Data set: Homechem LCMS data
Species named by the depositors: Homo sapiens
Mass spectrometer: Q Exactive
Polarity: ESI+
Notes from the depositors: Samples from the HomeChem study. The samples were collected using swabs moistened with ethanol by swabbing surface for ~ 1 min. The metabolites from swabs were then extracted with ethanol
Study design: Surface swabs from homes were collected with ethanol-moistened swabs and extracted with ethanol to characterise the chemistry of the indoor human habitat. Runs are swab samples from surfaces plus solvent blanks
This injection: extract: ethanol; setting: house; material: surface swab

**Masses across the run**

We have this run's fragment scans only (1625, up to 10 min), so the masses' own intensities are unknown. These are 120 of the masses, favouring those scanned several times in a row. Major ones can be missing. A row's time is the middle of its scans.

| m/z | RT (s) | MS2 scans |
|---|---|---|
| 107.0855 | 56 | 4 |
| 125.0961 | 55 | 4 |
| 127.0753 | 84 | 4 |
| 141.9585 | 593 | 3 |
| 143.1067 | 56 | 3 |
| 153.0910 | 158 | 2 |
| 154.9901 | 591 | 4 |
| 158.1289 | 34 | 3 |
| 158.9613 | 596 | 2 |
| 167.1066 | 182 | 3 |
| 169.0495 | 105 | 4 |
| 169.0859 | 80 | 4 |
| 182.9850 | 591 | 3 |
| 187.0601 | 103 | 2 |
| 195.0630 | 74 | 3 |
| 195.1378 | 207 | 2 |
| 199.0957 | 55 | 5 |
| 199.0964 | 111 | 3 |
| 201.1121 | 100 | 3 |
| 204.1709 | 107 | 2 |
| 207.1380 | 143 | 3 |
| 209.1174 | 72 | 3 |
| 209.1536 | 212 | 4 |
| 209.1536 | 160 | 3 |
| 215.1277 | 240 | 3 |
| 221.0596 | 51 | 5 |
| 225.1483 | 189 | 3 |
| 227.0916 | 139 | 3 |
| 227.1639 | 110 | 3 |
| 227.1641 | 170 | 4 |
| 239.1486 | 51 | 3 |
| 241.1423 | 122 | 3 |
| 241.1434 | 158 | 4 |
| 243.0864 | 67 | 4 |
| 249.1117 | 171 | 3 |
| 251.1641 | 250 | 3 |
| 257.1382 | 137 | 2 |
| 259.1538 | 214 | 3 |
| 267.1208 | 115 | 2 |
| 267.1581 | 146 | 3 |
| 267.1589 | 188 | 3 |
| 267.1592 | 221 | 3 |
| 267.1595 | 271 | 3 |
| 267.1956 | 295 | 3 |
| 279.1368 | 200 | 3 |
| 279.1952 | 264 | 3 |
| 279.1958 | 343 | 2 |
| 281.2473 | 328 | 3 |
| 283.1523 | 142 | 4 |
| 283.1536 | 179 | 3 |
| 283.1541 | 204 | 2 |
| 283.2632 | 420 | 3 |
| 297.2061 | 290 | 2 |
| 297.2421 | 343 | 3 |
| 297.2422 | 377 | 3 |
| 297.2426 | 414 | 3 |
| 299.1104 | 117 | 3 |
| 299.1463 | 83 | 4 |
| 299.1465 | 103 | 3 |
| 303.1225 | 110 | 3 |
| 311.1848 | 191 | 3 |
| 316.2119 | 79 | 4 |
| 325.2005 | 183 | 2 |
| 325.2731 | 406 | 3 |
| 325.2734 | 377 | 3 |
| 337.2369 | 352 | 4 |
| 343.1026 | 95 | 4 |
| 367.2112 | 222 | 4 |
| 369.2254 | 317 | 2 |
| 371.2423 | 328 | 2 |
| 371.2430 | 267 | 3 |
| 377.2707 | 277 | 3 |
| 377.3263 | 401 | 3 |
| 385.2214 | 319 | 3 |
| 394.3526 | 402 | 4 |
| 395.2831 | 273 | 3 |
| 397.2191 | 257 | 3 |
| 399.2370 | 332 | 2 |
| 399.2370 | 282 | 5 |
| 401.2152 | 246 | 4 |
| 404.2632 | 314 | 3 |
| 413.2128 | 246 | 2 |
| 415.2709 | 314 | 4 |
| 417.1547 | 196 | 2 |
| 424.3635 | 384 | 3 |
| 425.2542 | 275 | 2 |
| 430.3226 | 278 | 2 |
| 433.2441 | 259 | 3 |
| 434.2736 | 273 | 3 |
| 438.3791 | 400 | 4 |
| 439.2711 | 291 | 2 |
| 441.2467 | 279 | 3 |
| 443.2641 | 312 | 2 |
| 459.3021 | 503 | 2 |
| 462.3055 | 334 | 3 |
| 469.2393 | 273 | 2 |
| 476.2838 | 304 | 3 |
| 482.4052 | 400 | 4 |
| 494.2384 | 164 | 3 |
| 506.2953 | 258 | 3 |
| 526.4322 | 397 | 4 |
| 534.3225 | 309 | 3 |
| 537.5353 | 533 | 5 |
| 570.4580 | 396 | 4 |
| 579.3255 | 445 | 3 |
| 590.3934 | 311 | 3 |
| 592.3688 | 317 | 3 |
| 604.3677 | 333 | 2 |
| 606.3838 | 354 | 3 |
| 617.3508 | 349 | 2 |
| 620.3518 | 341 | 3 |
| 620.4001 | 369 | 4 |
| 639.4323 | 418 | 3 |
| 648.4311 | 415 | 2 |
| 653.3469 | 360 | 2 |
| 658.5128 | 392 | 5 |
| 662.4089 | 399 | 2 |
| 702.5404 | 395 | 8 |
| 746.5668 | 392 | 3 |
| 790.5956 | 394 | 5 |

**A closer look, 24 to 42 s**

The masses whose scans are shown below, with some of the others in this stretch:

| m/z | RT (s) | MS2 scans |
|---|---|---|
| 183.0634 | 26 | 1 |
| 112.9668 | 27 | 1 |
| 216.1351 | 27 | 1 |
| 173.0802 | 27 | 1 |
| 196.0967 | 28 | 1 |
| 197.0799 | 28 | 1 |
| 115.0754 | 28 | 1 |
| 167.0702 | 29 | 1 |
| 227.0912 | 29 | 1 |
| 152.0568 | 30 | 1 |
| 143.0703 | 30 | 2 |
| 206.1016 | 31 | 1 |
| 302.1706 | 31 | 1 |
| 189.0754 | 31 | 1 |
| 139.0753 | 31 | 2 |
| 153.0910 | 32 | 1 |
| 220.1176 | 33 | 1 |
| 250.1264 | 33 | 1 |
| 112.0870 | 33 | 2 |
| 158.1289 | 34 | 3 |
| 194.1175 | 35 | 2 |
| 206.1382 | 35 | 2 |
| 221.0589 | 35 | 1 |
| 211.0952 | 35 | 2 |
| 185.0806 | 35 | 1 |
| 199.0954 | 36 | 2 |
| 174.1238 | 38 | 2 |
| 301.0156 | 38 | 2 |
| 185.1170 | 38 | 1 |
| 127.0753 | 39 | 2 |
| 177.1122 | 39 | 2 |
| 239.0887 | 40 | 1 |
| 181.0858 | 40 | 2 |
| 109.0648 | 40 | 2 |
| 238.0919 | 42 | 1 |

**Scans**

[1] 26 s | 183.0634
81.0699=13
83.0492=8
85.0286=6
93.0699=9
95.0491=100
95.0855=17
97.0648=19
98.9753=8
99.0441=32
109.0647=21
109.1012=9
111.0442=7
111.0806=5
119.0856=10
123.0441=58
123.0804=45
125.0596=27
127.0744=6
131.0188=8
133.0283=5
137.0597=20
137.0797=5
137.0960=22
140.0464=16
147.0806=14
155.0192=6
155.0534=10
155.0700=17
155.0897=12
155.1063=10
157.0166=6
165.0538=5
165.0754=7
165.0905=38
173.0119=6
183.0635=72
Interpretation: By mass alone: 125.0596 C7H9O2+, 123.0441 C7H7O2+, 111.0806 C7H11O+, 111.0442 C6H7O2+, 109.0647 C7H9O+, 99.0441 C5H7O2+, 97.0648 C6H9O+, 95.0855 C7H11+, 95.0491 C6H7O+, 93.0699 C7H9+, 85.0286 C4H5O2+, 83.0492 C5H7O+, 81.0699 C6H9+. No formula scored well. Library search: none.

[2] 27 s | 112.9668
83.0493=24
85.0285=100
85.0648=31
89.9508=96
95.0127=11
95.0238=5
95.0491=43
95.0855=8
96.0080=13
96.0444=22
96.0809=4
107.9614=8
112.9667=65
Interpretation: No formula scored well. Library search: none.

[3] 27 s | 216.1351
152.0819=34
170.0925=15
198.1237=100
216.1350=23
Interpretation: Ion formula probably C9H18N3O3+. A better scan would help confirm this. (p = 0.72).
Fragment ions: 152.0819: C7H10N3O+; 170.0925: C7H12N3O2+ (C2H6O lost); 198.1237: C9H16N3O2+ (H2O lost); 216.1350: C9H18N3O3+ (precursor)

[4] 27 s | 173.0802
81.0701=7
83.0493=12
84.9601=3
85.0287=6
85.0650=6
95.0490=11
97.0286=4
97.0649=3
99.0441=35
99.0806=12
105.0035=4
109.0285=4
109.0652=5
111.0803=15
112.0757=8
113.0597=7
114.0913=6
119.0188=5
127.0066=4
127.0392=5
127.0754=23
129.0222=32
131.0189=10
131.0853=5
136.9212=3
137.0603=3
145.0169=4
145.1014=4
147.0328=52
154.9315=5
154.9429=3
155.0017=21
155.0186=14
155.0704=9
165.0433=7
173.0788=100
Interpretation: Mass differences fit H2O to 155.0704, CH2O2 to 127.0754, C2H4O2 to 113.0597, C2H2O3 to 99.0806. By mass alone: 155.0704 C8H11O3+, 127.0754 C7H11O2+, 127.0392 C6H7O3+, 113.0597 C6H9O2+, 112.0757 C6H10NO+, 111.0803 C7H11O+, 109.0652 C7H9O+, 99.0806 C6H11O+, 99.0441 C5H7O2+, 97.0649 C6H9O+, 97.0286 C5H5O2+, 95.0490 C6H7O+, 85.0650 C5H9O+, 85.0287 C4H5O2+, 83.0493 C5H7O+, 81.0701 C6H9+. No formula scored well. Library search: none.

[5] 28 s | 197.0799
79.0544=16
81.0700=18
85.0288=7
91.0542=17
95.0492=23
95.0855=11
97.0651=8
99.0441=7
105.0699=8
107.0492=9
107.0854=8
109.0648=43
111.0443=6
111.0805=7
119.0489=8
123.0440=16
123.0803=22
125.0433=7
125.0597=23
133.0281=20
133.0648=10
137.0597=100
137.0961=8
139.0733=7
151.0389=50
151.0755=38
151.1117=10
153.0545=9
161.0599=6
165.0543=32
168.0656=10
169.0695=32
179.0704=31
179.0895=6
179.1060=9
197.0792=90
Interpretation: Mass differences fit CH4O to 165.0543, CH2O2 to 151.0755, C2H6O to 151.0389, C2H4O2 to 137.0597. Ranked ion formulas (unconfirmed): C10H13O4+, score 0.88. The first would be C10H12O4 as [M+H]+. Under C10H13O4+: fragments: 179.0704 C10H11O3+, 165.0543 C9H9O3+, 161.0599 C10H9O2+, 153.0545 C8H9O3+, 151.0755 C9H11O2+, 151.0389 C8H7O3+, 137.0597 C8H9O2+, 133.0648 C9H9O+, 133.0281 C8H5O2+, 125.0597 C7H9O2+, 123.0440 C7H7O2+, 119.0489 C8H7O+, 111.0805 C7H11O+, 111.0443 C6H7O2+, 109.0648 C7H9O+, 107.0854 C8H11+, 107.0492 C7H7O+, 105.0699 C8H9+, 99.0441 C5H7O2+, 97.0651 C6H9O+, 95.0855 C7H11+, 95.0492 C6H7O+, 91.0542 C7H7+, 85.0288 C4H5O2+, 81.0700 C6H9+, 79.0544 C6H7+. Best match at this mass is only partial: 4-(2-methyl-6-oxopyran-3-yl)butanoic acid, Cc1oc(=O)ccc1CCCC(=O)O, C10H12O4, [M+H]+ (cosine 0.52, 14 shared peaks).

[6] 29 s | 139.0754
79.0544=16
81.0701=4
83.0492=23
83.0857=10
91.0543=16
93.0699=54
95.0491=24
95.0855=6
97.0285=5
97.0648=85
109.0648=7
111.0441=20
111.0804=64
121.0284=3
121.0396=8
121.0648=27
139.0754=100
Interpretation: Ion formula C8H11O2+; adduct and structure open. (p = 1.00).
Fragment ions: 79.0544: C6H7+ (C2H4O2 lost); 81.0701: C6H9+ (C2H2O2 lost); 83.0492: C5H7O+ (C3H4O lost); 83.0857: C6H11+ (C2O2 lost); 91.0543: C7H7+ (CH4O2 lost); 93.0699: C7H9+ (CH2O2 lost); 95.0491: C6H7O+ (C2H4O lost); 95.0855: C7H11+ (CO2 lost); 97.0285: C5H5O2+ (C3H6 lost); 97.0648: C6H9O+ (C2H2O lost); 109.0648: C7H9O+ (CH2O lost); 111.0441: C6H7O2+ (C2H4 lost); 111.0804: C7H11O+ (CO lost); 121.0648: C8H9O+ (H2O lost); 139.0754: C8H11O2+ (precursor)

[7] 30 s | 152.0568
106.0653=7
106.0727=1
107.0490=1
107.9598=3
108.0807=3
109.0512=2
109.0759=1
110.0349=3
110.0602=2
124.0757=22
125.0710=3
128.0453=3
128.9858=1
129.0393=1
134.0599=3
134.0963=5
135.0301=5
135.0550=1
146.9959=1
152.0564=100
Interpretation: Ion formula C5H6N5O+; adduct and structure open.

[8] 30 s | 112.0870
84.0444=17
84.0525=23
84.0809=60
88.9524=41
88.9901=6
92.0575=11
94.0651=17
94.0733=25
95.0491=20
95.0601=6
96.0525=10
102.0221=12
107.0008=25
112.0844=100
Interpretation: Likely formula C5H9N3 ([M+H]+, ion C5H10N3+).

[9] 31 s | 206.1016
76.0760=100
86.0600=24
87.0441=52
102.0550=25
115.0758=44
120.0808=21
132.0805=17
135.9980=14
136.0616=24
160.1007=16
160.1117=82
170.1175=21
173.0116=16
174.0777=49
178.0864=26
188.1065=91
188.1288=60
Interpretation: Ion formula C8H16NO5+; adduct and structure open. A better scan would help confirm this.

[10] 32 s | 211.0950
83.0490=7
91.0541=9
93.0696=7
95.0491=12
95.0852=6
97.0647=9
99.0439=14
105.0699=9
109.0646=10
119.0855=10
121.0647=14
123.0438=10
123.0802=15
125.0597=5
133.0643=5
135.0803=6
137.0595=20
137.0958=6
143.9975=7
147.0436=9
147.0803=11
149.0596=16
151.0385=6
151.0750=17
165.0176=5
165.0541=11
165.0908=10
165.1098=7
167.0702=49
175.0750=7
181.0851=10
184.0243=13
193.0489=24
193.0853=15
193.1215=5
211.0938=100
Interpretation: Ion formula probably C9H16NaO4+. A better scan would help confirm this.

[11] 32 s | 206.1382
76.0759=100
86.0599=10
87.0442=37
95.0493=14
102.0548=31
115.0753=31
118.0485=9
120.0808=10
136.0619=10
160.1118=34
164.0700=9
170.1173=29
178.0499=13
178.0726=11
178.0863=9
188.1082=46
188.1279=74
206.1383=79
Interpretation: [M+H]+ of C9H19NO4; best candidate, uncertain: Dexpanthenol, CC(C)(CO)C(O)C(=O)NCCCO. (p = 0.69).
Fragment ions: 76.0759: C3H10NO+; 86.0599: C4H8NO+; 87.0442: C4H7O2+; 95.0493: C6H7O+; 102.0548: C4H8NO2+; 115.0753: C6H11O2+ (C3H9NO2 lost); 120.0808: C8H10N+; 170.1173: C9H16NO2+ (2 H2O lost); 188.1279: C9H18NO3+ (H2O lost); 206.1383: C9H20NO4+ (precursor)
Candidates for C9H19NO4 [M+H]+, with the chance of each: 0.69 Dexpanthenol, CC(C)(CO)C(O)C(=O)NCCCO; 0.31 not listed

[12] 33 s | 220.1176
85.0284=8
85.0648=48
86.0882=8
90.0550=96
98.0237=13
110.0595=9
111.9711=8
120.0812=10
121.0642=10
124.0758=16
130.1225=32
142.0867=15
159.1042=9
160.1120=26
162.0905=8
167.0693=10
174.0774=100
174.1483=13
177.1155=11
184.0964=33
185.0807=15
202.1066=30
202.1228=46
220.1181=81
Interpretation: Likely formula C9H17NO5 ([M+H]+, ion C9H18NO5+). (p = 0.87).
Fragment ions: 85.0284: C4H5O2+; 85.0648: C5H9O+; 90.0550: C3H8NO2+; 98.0237: C4H4NO2+; 110.0595: C6H8NO+; 120.0812: C8H10N+; 121.0642: C8H9O+; 124.0758: C7H10NO+; 130.1225: C7H16NO+ (C2H2O4 lost); 142.0867: C7H12NO2+ (C2H6O3 lost); 167.0693: C9H11O3+ (2 H2O + NH3 lost); 184.0964: C9H14NO3+ (2 H2O lost); 185.0807: C9H13O4+ (H2O + NH3 lost); 202.1066: C9H16NO4+ (H2O lost); 220.1181: C9H18NO5+ (precursor)
Candidates for C9H17NO5 [M+H]+, with the chance of each: 0.43 pantothenic acid, CC(C)(CO)C(O)C(=O)NCCC(=O)O; 0.03 3-[(2,4-dihydroxy-4-methylpentanoyl)amino]propanoic acid, CC(C)(O)CC(O)C(=O)NCCC(=O)O; 0.03 COC(=O)CNC(=O)C(O)C(C)(C)CO; 0.51 not listed

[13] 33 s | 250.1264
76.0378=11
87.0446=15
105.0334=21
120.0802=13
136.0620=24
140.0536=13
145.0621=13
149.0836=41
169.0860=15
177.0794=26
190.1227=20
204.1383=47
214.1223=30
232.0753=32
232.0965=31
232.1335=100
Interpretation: By mass alone: 120.0802 C8H10N+. No formula scored well. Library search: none.

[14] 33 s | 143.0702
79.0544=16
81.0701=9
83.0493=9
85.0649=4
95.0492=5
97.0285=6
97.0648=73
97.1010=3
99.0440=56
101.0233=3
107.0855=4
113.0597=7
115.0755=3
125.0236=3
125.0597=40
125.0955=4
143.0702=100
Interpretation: Ion formula C7H11O3+; adduct and structure open. (p = 0.99).
Fragment ions: 79.0544: C6H7+ (CH2O2 + H2O lost); 81.0701: C6H9+ (CH2O3 lost); 83.0493: C5H7O+ (C2H4O2 lost); 85.0649: C5H9O+ (C2H2O2 lost); 95.0492: C6H7O+ (CH4O2 lost); 97.0285: C5H5O2+ (C2H6O lost); 97.0648: C6H9O+ (CH2O2 lost); 99.0440: C5H7O2+ (C2H4O lost); 101.0233: C4H5O3+ (C3H6 lost); 113.0597: C6H9O2+ (CH2O lost); 115.0755: C6H11O2+ (CO lost); 125.0597: C7H9O2+ (H2O lost); 143.0702: C7H11O3+ (precursor)

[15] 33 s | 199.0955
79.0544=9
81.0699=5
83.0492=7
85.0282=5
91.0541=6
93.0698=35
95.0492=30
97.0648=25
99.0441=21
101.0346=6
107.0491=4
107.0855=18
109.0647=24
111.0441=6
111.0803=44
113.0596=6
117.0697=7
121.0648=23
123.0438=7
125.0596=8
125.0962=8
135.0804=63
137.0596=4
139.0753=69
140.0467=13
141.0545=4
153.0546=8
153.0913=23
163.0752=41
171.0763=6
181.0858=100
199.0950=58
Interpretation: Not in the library, but it fragments like 7,8-dihydroxy-3,5,7-trimethyl-8,8a-dihydro-1H-isochromen-6(7H)-one (CC1=CC2=C(C)C(=O)C(C)(O)C(O)C2CO1) offset by -26.0157 = -C2H2. 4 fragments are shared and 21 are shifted. Ion C10H15O4+, neutral C10H14O4. The link is tentative.
Fragment ions: 79.0544: C6H7+; 81.0699: C6H9+; 83.0492: C5H7O+; 91.0541: C7H7+; 93.0698: C7H9+; 95.0492: C6H7O+; 97.0648: C6H9O+; 107.0491: C7H7O+ (C3H8O3 lost); 107.0855: C8H11+ (C2H4O4 lost); 109.0647: C7H9O+ (C3H6O3 lost); 111.0803: C7H11O+ (C3H4O3 lost); 117.0697: C9H9+; 121.0648: C8H9O+ (C2H6O3 lost); 123.0438: C7H7O2+ (C3H8O2 lost); 137.0596: C8H9O2+ (C2H6O2 lost); 139.0753: C8H11O2+ (C2H4O2 lost); 153.0913: C9H13O2+ (CH2O2 lost); 163.0752: C10H11O2+ (2 H2O lost); 181.0858: C10H13O3+ (H2O lost); 199.0950: C10H15O4+ (precursor)

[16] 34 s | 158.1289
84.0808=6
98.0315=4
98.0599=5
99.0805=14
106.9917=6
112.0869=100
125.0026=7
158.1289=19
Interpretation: Ion formula C7H16N3O+; adduct and structure open. (p = 0.98).
Fragment ions: 84.0808: C5H10N+ (C2H6N2O lost); 98.0599: C5H8NO+ (C2H8N2 lost); 99.0805: C6H11O+ (CH5N3 lost); 112.0869: C5H10N3+ (C2H6O lost); 158.1289: C7H16N3O+ (precursor)

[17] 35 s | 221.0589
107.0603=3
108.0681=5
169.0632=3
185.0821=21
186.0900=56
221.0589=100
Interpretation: Ion formula C10H10ClN4+; adduct and structure open. (p = 1.00).
Fragment ions: 107.0603: C6H7N2+; 185.0821: C10H9N4+ (HCl lost); 186.0900: C10H10N4+•; 221.0589: C10H10ClN4+ (precursor)

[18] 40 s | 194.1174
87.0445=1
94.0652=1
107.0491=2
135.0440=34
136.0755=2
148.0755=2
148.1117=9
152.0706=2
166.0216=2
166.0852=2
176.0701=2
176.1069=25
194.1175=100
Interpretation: Likely formula C11H15NO2 ([M+H]+, ion C11H16NO2+). (p = 0.84).
Fragment ions: 87.0445: C4H7O2+; 94.0652: C6H8N+; 107.0491: C7H7O+ (C4H9NO lost); 135.0440: C8H7O2+ (C3H9N lost); 136.0755: C8H10NO+ (C3H6O lost); 148.0755: C9H10NO+ (C2H6O lost); 148.1117: C10H14N+ (CH2O2 lost); 152.0706: C8H10NO2+ (C3H6 lost); 166.0852: C9H12NO2+ (C2H4 lost); 176.1069: C11H14NO+ (H2O lost); 194.1175: C11H16NO2+ (precursor)
Candidates for C11H15NO2 [M+H]+, with the chance of each: 0.13 2-phenyl-2-(propylamino)acetic acid, CCCNC(C(=O)O)c1ccccc1; 0.07 2-phenyl-2-(trimethylazaniumyl)acetate, C[N+](C)(C)C(C(=O)[O-])c1ccccc1; 0.80 not listed

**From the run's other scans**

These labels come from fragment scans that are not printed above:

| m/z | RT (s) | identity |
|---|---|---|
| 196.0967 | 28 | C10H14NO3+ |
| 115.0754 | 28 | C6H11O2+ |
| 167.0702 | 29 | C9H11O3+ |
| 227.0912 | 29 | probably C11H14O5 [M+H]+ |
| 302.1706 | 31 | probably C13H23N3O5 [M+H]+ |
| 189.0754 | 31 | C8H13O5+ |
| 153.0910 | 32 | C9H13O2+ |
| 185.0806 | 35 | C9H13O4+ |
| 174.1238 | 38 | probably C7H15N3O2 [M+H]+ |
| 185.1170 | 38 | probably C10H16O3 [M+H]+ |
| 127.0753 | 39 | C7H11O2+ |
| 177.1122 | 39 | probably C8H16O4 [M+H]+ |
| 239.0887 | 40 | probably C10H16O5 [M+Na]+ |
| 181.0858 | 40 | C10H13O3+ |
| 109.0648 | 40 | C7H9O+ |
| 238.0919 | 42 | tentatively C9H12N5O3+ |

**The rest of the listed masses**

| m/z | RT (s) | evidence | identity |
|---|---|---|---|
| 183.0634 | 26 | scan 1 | no label |
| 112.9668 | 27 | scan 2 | no label |
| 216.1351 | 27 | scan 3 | tentatively C9H18N3O3+ |
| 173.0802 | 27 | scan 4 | no label |
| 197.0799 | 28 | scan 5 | no label |
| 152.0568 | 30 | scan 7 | probably C5H6N5O+ |
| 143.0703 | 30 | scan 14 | C7H11O3+ |
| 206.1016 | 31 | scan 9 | probably C8H16NO5+ |
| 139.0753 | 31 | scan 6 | C8H11O2+ |
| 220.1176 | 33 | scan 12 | probably C9H17NO5 [M+H]+ |
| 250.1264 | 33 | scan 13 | no label |
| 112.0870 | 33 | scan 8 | probably C5H9N3 [M+H]+ |
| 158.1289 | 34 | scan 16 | C7H16N3O+ |
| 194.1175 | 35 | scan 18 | probably C11H15NO2 [M+H]+ |
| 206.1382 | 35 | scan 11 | tentatively Dexpanthenol, C9H19NO4 [M+H]+ |
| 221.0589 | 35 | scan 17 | C10H10ClN4+ |
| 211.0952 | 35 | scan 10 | tentatively C9H16NaO4+ |
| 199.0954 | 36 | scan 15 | C10H15O4+ |
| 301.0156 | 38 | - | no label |